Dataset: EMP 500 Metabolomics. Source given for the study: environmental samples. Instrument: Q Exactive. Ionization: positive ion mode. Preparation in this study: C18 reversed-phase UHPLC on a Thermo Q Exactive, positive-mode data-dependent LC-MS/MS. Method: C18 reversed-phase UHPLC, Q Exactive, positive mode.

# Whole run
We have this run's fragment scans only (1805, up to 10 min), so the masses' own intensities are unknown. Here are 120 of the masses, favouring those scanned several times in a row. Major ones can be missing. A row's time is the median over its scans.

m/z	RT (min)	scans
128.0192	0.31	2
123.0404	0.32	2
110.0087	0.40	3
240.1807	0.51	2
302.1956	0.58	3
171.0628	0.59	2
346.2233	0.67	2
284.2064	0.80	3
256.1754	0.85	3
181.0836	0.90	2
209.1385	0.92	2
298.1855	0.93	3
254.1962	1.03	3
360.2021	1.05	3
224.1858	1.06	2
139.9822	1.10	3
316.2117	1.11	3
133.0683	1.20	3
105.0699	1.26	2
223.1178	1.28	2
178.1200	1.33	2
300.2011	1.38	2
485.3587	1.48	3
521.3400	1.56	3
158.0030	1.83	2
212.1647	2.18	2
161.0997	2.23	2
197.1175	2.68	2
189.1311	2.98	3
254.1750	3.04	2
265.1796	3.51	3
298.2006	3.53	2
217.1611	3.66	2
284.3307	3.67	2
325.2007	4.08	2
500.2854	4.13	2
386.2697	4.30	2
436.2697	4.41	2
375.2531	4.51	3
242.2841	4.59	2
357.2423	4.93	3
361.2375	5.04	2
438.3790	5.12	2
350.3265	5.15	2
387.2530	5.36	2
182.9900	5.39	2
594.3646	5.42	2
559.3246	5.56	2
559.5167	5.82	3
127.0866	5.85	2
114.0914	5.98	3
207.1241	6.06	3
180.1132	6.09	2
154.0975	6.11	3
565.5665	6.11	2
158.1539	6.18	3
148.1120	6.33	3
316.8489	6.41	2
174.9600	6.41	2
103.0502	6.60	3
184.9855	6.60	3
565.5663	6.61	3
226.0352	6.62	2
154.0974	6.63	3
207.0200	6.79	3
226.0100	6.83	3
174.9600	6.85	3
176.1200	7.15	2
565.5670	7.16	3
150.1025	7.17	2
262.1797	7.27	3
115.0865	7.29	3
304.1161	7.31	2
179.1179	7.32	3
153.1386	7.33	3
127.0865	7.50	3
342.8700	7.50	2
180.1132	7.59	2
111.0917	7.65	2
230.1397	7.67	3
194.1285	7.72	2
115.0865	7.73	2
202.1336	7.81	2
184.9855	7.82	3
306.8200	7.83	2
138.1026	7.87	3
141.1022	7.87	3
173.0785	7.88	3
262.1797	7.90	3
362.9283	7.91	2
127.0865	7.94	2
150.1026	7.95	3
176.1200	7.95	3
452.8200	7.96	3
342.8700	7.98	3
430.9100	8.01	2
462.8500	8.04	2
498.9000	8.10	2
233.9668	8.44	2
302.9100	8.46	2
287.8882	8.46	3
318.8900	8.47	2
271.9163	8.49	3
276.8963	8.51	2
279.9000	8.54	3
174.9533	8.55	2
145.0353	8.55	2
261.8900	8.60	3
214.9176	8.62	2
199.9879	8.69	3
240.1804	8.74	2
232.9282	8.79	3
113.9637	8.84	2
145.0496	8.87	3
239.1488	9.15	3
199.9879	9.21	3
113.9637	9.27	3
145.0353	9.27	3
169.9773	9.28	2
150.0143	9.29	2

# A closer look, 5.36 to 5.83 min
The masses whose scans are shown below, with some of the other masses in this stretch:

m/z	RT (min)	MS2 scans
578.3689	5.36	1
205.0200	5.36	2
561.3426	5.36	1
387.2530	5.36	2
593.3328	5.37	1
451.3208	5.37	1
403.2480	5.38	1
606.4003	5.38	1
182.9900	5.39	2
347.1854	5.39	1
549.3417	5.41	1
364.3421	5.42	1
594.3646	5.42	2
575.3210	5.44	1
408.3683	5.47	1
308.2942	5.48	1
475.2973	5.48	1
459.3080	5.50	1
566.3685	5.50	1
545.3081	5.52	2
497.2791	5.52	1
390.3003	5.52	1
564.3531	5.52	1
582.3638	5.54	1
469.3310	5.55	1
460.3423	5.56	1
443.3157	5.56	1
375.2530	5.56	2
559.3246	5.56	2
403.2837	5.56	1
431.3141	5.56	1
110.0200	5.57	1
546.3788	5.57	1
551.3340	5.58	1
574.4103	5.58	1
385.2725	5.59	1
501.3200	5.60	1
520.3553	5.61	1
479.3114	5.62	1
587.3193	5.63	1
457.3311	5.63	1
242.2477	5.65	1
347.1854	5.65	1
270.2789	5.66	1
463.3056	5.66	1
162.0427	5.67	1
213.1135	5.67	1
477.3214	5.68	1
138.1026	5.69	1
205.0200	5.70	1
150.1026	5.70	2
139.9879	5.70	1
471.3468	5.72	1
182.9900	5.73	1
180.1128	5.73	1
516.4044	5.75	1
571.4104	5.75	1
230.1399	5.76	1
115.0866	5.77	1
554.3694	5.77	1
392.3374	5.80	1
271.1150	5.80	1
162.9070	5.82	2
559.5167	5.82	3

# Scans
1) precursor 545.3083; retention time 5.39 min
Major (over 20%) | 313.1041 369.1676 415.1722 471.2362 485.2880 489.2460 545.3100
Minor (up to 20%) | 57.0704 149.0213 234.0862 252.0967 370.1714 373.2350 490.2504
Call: C29H46NaO8+; most likely C29H46O8 as [M+Na]+. No structure assigned. Confidence 0.97.
Fragment ions:
  57.0704 = C4H9+
  149.0213 = C6H6NaO3+
  234.0862 = C11H15NaO4+•
  313.1041 = C16H18NaO5+
  369.1676 = C20H26NaO5+
  373.2350 = C21H34NaO4+
  415.1722 = C21H28NaO7+
  471.2362 = C25H36NaO7+
  485.2880 = C27H42NaO6+
  489.2460 = C25H38NaO8+
  545.3100 = C29H46NaO8+ precursor

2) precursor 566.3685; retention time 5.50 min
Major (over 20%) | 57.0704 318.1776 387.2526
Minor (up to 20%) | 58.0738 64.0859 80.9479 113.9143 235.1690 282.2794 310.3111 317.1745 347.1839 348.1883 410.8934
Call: C31H52NO8+; most likely C31H48O8 as [M+NH4]+. No structure assigned. Another ion of the same compound would help confirm this. Confidence 0.91.
Fragment ions:
  57.0704 = C4H9+
  235.1690 = C15H23O2+
  282.2794 = C18H36NO+
  310.3111 = C20H40NO+
  317.1745 = C19H25O4+
  347.1839 = C20H27O5+
  387.2526 = C24H35O4+

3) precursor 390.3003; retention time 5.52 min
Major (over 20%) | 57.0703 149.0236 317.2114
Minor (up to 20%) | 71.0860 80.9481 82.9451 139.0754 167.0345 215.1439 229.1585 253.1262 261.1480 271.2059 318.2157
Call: Composition C24H40NO3+; not identified further. Confidence 0.99.
Fragment ions:
  57.0703 = C4H9+
  71.0860 = C5H11+
  149.0236 = C8H5O3+
  215.1439 = C15H19O+
  229.1585 = C16H21O+
  261.1480 = C16H21O3+
  271.2059 = C19H27O+
  317.2114 = C20H29O3+

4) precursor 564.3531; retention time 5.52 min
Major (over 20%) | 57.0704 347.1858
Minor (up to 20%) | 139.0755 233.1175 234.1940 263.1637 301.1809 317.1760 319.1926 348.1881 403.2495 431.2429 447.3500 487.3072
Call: C31H50NO8+; most likely C31H46O8 as [M+NH4]+. No structure assigned. Confidence 0.97.
Fragment ions:
  57.0704 = C4H9+
  233.1175 = C14H17O3+
  317.1760 = C19H25O4+
  347.1858 = C20H27O5+
  403.2495 = C24H35O5+
  431.2429 = C25H35O6+

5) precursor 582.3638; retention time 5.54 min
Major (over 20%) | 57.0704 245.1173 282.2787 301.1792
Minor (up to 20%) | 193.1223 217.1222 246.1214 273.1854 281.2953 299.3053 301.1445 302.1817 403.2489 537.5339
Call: Composition C31H52NO9+; not identified further. Another ion of the same compound would help confirm this. Confidence 0.91.
Fragment ions:
  57.0704 = C4H9+
  193.1223 = C12H17O2+
  217.1222 = C14H17O2+
  245.1173 = C15H17O3+
  273.1854 = C18H25O2+
  282.2787 = C18H36NO+
  301.1792 = C19H25O3+
  403.2489 = C24H35O5+

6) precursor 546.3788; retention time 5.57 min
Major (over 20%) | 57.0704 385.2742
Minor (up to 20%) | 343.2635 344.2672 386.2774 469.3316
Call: C32H52NO6+; most likely C32H48O6 as [M+NH4]+. No structure assigned. Confidence 0.92. Likely class: Prenol lipids.
Fragment ions:
  57.0704 = C4H9+
  343.2635 = C23H35O2+
  385.2742 = C25H37O3+
  469.3316 = C30H45O4+

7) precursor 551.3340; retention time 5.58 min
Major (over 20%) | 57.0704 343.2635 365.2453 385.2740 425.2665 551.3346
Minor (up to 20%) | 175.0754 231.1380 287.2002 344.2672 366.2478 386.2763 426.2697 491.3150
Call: Elutes with scan 6, and the two masses fit one molecule, C32H48O6, as [M+NH4]+ there and [M+Na]+ here. The ion is then C32H48NaO6+.
Fragment ions:
  57.0704 = C4H9+
  175.0754 = C11H11O2+
  231.1380 = C15H19O2+
  287.2002 = C19H27O2+
  343.2635 = C23H35O2+
  365.2453 = C23H34NaO2+
  385.2740 = C25H37O3+
  425.2665 = C25H38NaO4+
  551.3346 = C32H48NaO6+ precursor

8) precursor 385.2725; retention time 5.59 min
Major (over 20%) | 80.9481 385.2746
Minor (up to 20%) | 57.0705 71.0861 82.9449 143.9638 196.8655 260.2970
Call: By mass alone: 71.0861 C5H11+, 57.0705 C4H9+. No confident formula. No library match.

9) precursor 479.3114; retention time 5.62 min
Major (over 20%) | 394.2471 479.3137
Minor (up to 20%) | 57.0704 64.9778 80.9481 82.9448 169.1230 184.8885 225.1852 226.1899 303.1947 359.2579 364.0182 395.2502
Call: Ion formula probably C29H44NaO4+. A better scan would help confirm this. Confidence 0.58.
Fragment ions:
  57.0704 = C4H9+
  169.1230 = C10H17O2+
  225.1852 = C14H25O2+
  394.2471 = C24H35NaO3+•
  479.3137 = C29H44NaO4+ precursor

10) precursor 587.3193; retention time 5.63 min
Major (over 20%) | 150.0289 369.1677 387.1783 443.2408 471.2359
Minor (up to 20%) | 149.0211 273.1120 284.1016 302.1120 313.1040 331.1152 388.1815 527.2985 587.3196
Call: C31H48NaO9+; most likely C31H48O9 as [M+Na]+. No structure assigned. Confidence 0.97.
Fragment ions:
  149.0211 = C6H6NaO3+
  273.1120 = C16H17O4+
  284.1016 = C15H17NaO4+•
  302.1120 = C15H19NaO5+•
  313.1040 = C16H18NaO5+
  331.1152 = C16H20NaO6+
  369.1677 = C20H26NaO5+
  387.1783 = C20H28NaO6+
  443.2408 = C24H36NaO6+
  471.2359 = C25H36NaO7+
  527.2985 = C29H44NaO7+
  587.3196 = C31H48NaO9+ precursor

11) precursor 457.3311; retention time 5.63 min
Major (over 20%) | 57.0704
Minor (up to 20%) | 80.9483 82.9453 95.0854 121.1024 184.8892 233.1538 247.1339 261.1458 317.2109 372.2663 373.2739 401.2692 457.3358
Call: Ion formula probably C29H45O4+. This spectrum alone may not be enough to confirm it. Confidence 0.52.
Fragment ions:
  57.0704 = C4H9+
  317.2109 = C20H29O3+
  373.2739 = C24H37O3+
  401.2692 = C25H37O4+
  457.3358 = C29H45O4+ precursor

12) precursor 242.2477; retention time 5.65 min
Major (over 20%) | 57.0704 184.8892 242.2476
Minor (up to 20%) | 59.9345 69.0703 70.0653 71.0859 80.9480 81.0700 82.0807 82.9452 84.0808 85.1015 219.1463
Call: Ion formula probably C15H32NO+.

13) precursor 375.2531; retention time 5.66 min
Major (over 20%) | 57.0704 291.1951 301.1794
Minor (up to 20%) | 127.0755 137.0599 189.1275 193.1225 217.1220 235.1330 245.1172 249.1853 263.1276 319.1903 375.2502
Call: Composition C23H35O4+; not identified further. Confidence 0.96.
Fragment ions:
  57.0704 = C4H9+
  127.0755 = C7H11O2+
  137.0599 = C8H9O2+
  189.1275 = C13H17O+
  193.1225 = C12H17O2+
  217.1220 = C14H17O2+
  235.1330 = C14H19O3+
  245.1172 = C15H17O3+
  249.1853 = C16H25O2+
  291.1951 = C18H27O3+
  301.1794 = C19H25O3+
  319.1903 = C19H27O4+
  375.2502 = C23H35O4+ precursor

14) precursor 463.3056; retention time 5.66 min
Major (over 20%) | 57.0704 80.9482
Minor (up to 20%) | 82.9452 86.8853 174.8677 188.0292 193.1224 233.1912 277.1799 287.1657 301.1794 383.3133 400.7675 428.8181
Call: Ion formula probably C27H43O6+. Confidence 0.55.
Fragment ions:
  57.0704 = C4H9+
  193.1224 = C12H17O2+
  233.1912 = C16H25O+
  277.1799 = C17H25O3+
  287.1657 = C18H23O3+
  301.1794 = C19H25O3+

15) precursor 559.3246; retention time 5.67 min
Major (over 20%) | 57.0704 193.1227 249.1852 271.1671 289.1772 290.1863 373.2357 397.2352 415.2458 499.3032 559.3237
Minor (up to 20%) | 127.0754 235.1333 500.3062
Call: C30H48NaO8+; most likely C30H48O8 as [M+Na]+. No structure assigned. Confidence 0.85.
Fragment ions:
  57.0704 = C4H9+
  127.0754 = C7H11O2+
  193.1227 = C12H17O2+
  235.1333 = C14H19O3+
  249.1852 = C16H25O2+
  271.1671 = C16H24NaO2+
  289.1772 = C16H26NaO3+
  373.2357 = C21H34NaO4+
  397.2352 = C23H34NaO4+
  415.2458 = C23H36NaO5+
  499.3032 = C28H44NaO6+
  559.3237 = C30H48NaO8+ precursor

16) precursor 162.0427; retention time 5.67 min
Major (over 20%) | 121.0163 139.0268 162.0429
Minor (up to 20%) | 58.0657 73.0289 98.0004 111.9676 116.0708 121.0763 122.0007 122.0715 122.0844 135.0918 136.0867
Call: Likely calcium adduct ion: CaC2H10N4O2+. Confidence 0.67.

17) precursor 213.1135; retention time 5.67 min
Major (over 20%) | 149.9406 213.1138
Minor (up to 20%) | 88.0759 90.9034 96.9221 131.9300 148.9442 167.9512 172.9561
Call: Likely inorganic or metal-containing ion. Confidence 0.80.

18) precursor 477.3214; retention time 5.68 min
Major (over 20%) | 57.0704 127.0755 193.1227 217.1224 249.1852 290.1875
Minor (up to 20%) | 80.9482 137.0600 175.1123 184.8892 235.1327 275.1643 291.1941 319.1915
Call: Ion formula probably C28H45O6+. Confidence 0.65.
Fragment ions:
  57.0704 = C4H9+
  127.0755 = C7H11O2+
  137.0600 = C8H9O2+
  175.1123 = C12H15O+
  193.1227 = C12H17O2+
  217.1224 = C14H17O2+
  235.1327 = C14H19O3+
  249.1852 = C16H25O2+
  275.1643 = C17H23O3+
  290.1875 = C18H26O3+•
  319.1915 = C19H27O4+

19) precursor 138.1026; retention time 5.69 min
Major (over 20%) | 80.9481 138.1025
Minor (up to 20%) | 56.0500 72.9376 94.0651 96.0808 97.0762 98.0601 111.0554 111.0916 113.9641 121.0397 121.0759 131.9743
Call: Ion formula probably C7H12N3+.

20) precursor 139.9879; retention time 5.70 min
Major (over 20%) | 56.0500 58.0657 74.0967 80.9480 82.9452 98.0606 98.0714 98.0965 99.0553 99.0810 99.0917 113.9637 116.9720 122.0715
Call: No confident formula. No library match.

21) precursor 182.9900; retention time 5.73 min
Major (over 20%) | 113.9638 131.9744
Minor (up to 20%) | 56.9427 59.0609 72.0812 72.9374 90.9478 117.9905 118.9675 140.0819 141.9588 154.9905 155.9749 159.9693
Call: Likely inorganic or metal-containing ion. A better scan would help confirm this. Confidence 0.78.

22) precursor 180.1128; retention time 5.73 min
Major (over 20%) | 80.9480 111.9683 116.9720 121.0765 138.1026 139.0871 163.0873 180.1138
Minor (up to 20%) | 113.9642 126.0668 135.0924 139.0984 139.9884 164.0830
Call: Ion formula probably C9H14N3O+. A better scan would help confirm this. Confidence 0.73.
Fragment ions:
  121.0765 = C7H9N2+
  126.0668 = C5H8N3O+
  135.0924 = C8H11N2+
  138.1026 = C7H12N3+
  139.0871 = C7H11N2O+
  163.0873 = C9H11N2O+
  164.0830 = C8H10N3O+
  180.1138 = C9H14N3O+ precursor

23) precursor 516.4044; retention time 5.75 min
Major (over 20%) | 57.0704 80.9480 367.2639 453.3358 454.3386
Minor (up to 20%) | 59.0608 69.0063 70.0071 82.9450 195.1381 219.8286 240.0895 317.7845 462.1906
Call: C32H54NO4+; most likely C32H50O4 as [M+NH4]+. No structure assigned. Confidence 0.85.
Fragment ions:
  57.0704 = C4H9+
  195.1381 = C12H19O2+
  453.3358 = C30H45O3+

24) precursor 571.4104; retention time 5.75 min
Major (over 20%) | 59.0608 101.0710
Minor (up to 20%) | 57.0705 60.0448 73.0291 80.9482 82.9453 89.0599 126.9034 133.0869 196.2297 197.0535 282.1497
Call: Ion formula probably C34H55N2O5+. Another ion of the same compound would help confirm this. Confidence 0.55.
Fragment ions:
  57.0705 = C4H9+
  59.0608 = C2H7N2+
  101.0710 = C4H9N2O+

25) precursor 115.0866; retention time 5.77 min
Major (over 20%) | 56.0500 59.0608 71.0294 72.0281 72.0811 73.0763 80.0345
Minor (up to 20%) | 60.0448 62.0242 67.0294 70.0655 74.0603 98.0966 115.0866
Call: C5H11N2O+; most likely C5H10N2O as [M+H]+. No structure assigned. Confidence 0.88.
Fragment ions:
  56.0500 = C3H6N+
  59.0608 = C2H7N2+
  60.0448 = C2H6NO+
  67.0294 = C3H3N2+
  70.0655 = C4H8N+
  72.0811 = C4H10N+
  73.0763 = C3H9N2+
  74.0603 = C3H8NO+
  115.0866 = C5H11N2O+ precursor
Possible structures for C5H10N2O [M+H]+ (probability):
  N-(1-aminopropylidene)acetamide, CCC(N)=NC(C)=O 6%
  N-ethanimidoyl-N-methylacetamide, CC(=N)N(C)C(C)=O 5%
  none of these 89%

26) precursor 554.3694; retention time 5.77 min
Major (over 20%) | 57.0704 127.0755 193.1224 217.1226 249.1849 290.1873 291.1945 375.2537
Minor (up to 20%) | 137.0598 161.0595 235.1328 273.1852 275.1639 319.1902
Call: C30H52NO8+; most likely C30H48O8 as [M+NH4]+. No structure assigned. Another ion of the same compound would help confirm this. Confidence 0.76.
Fragment ions:
  57.0704 = C4H9+
  127.0755 = C7H11O2+
  137.0598 = C8H9O2+
  161.0595 = C10H9O2+
  193.1224 = C12H17O2+
  217.1226 = C14H17O2+
  235.1328 = C14H19O3+
  249.1849 = C16H25O2+
  273.1852 = C18H25O2+
  275.1639 = C17H23O3+
  290.1873 = C18H26O3+•
  291.1945 = C18H27O3+
  319.1902 = C19H27O4+
  375.2537 = C23H35O4+

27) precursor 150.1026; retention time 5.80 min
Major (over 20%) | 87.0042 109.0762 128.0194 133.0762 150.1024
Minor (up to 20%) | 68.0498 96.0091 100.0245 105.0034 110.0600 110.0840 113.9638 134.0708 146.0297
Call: Composition C8H12N3+; not identified further. A better scan would help confirm this.

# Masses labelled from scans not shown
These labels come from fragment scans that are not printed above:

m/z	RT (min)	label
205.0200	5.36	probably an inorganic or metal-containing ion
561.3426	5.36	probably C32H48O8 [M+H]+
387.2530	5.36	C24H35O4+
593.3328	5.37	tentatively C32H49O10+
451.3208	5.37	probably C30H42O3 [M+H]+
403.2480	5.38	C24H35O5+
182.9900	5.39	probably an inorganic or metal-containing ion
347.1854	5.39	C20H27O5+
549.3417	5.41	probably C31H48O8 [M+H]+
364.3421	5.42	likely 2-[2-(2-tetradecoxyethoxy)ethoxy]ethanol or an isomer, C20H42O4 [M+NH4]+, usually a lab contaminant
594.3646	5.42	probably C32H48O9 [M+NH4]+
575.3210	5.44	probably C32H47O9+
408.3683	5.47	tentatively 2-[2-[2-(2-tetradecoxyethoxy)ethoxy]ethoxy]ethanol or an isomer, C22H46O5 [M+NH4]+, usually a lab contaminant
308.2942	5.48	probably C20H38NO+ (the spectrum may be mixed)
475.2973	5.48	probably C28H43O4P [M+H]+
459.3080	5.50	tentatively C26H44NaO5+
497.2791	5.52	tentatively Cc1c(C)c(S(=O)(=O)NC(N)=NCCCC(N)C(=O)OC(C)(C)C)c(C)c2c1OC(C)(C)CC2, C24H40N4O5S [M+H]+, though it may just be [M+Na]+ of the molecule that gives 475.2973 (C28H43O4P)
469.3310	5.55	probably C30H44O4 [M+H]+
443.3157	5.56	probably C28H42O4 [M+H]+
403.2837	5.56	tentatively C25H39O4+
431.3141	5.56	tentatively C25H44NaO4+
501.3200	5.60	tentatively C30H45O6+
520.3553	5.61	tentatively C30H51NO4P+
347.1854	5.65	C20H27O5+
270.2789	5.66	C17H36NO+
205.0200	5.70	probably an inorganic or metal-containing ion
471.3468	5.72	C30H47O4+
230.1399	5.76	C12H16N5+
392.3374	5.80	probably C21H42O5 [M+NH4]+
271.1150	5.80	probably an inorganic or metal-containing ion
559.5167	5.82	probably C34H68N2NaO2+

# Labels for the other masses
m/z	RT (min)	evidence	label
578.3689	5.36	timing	probably [M+NH4]+ of the molecule that gives 561.3426 (C32H48O8)
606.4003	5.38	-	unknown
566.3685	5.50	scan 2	probably C31H48O8 [M+NH4]+
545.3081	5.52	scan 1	probably C29H46O8 [M+Na]+
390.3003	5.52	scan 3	C24H40NO3+
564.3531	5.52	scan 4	probably C31H46O8 [M+NH4]+
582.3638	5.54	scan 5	probably C31H52NO9+
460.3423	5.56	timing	probably [M+NH4]+ of the molecule that gives 443.3157 (C28H42O4)
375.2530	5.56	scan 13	C23H35O4+
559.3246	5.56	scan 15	probably C30H48O8 [M+Na]+
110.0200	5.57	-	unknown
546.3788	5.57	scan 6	probably C32H48O6 [M+NH4]+
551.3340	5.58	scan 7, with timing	probably [M+Na]+ of the molecule that gives 546.3788 (C32H48O6)
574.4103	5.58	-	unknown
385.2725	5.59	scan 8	unknown
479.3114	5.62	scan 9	tentatively C29H44NaO4+
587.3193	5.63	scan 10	probably C31H48O9 [M+Na]+
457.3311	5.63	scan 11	tentatively C29H45O4+
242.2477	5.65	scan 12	tentatively C15H32NO+
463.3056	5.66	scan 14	tentatively C27H43O6+
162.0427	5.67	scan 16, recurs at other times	probably a calcium adduct ion (perhaps background, or a peak's tail)
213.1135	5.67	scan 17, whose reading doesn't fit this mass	unknown
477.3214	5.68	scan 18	tentatively C28H45O6+
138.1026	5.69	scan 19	tentatively C7H12N3+
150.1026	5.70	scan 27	probably C8H12N3+
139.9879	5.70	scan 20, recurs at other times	unknown (perhaps background, or a peak's tail)
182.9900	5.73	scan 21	probably an inorganic or metal-containing ion
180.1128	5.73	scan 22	tentatively C9H14N3O+
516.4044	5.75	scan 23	probably C32H50O4 [M+NH4]+
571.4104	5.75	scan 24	tentatively C34H55N2O5+
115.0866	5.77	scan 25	probably C5H10N2O [M+H]+
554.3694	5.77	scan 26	probably C30H48O8 [M+NH4]+
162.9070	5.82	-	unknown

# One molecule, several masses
- At 5.36 min, 2 masses probably come from one molecule, C32H48O8: 561.3426 [M+H]+ and 578.3689 [M+NH4]+.
- At 5.56 min, 2 masses probably come from one molecule, C28H42O4: 443.3157 [M+H]+ and 460.3423 [M+NH4]+.
- At 5.57 min, 2 masses probably come from one molecule, C32H48O6: 546.3788 [M+NH4]+ and 551.3340 [M+Na]+.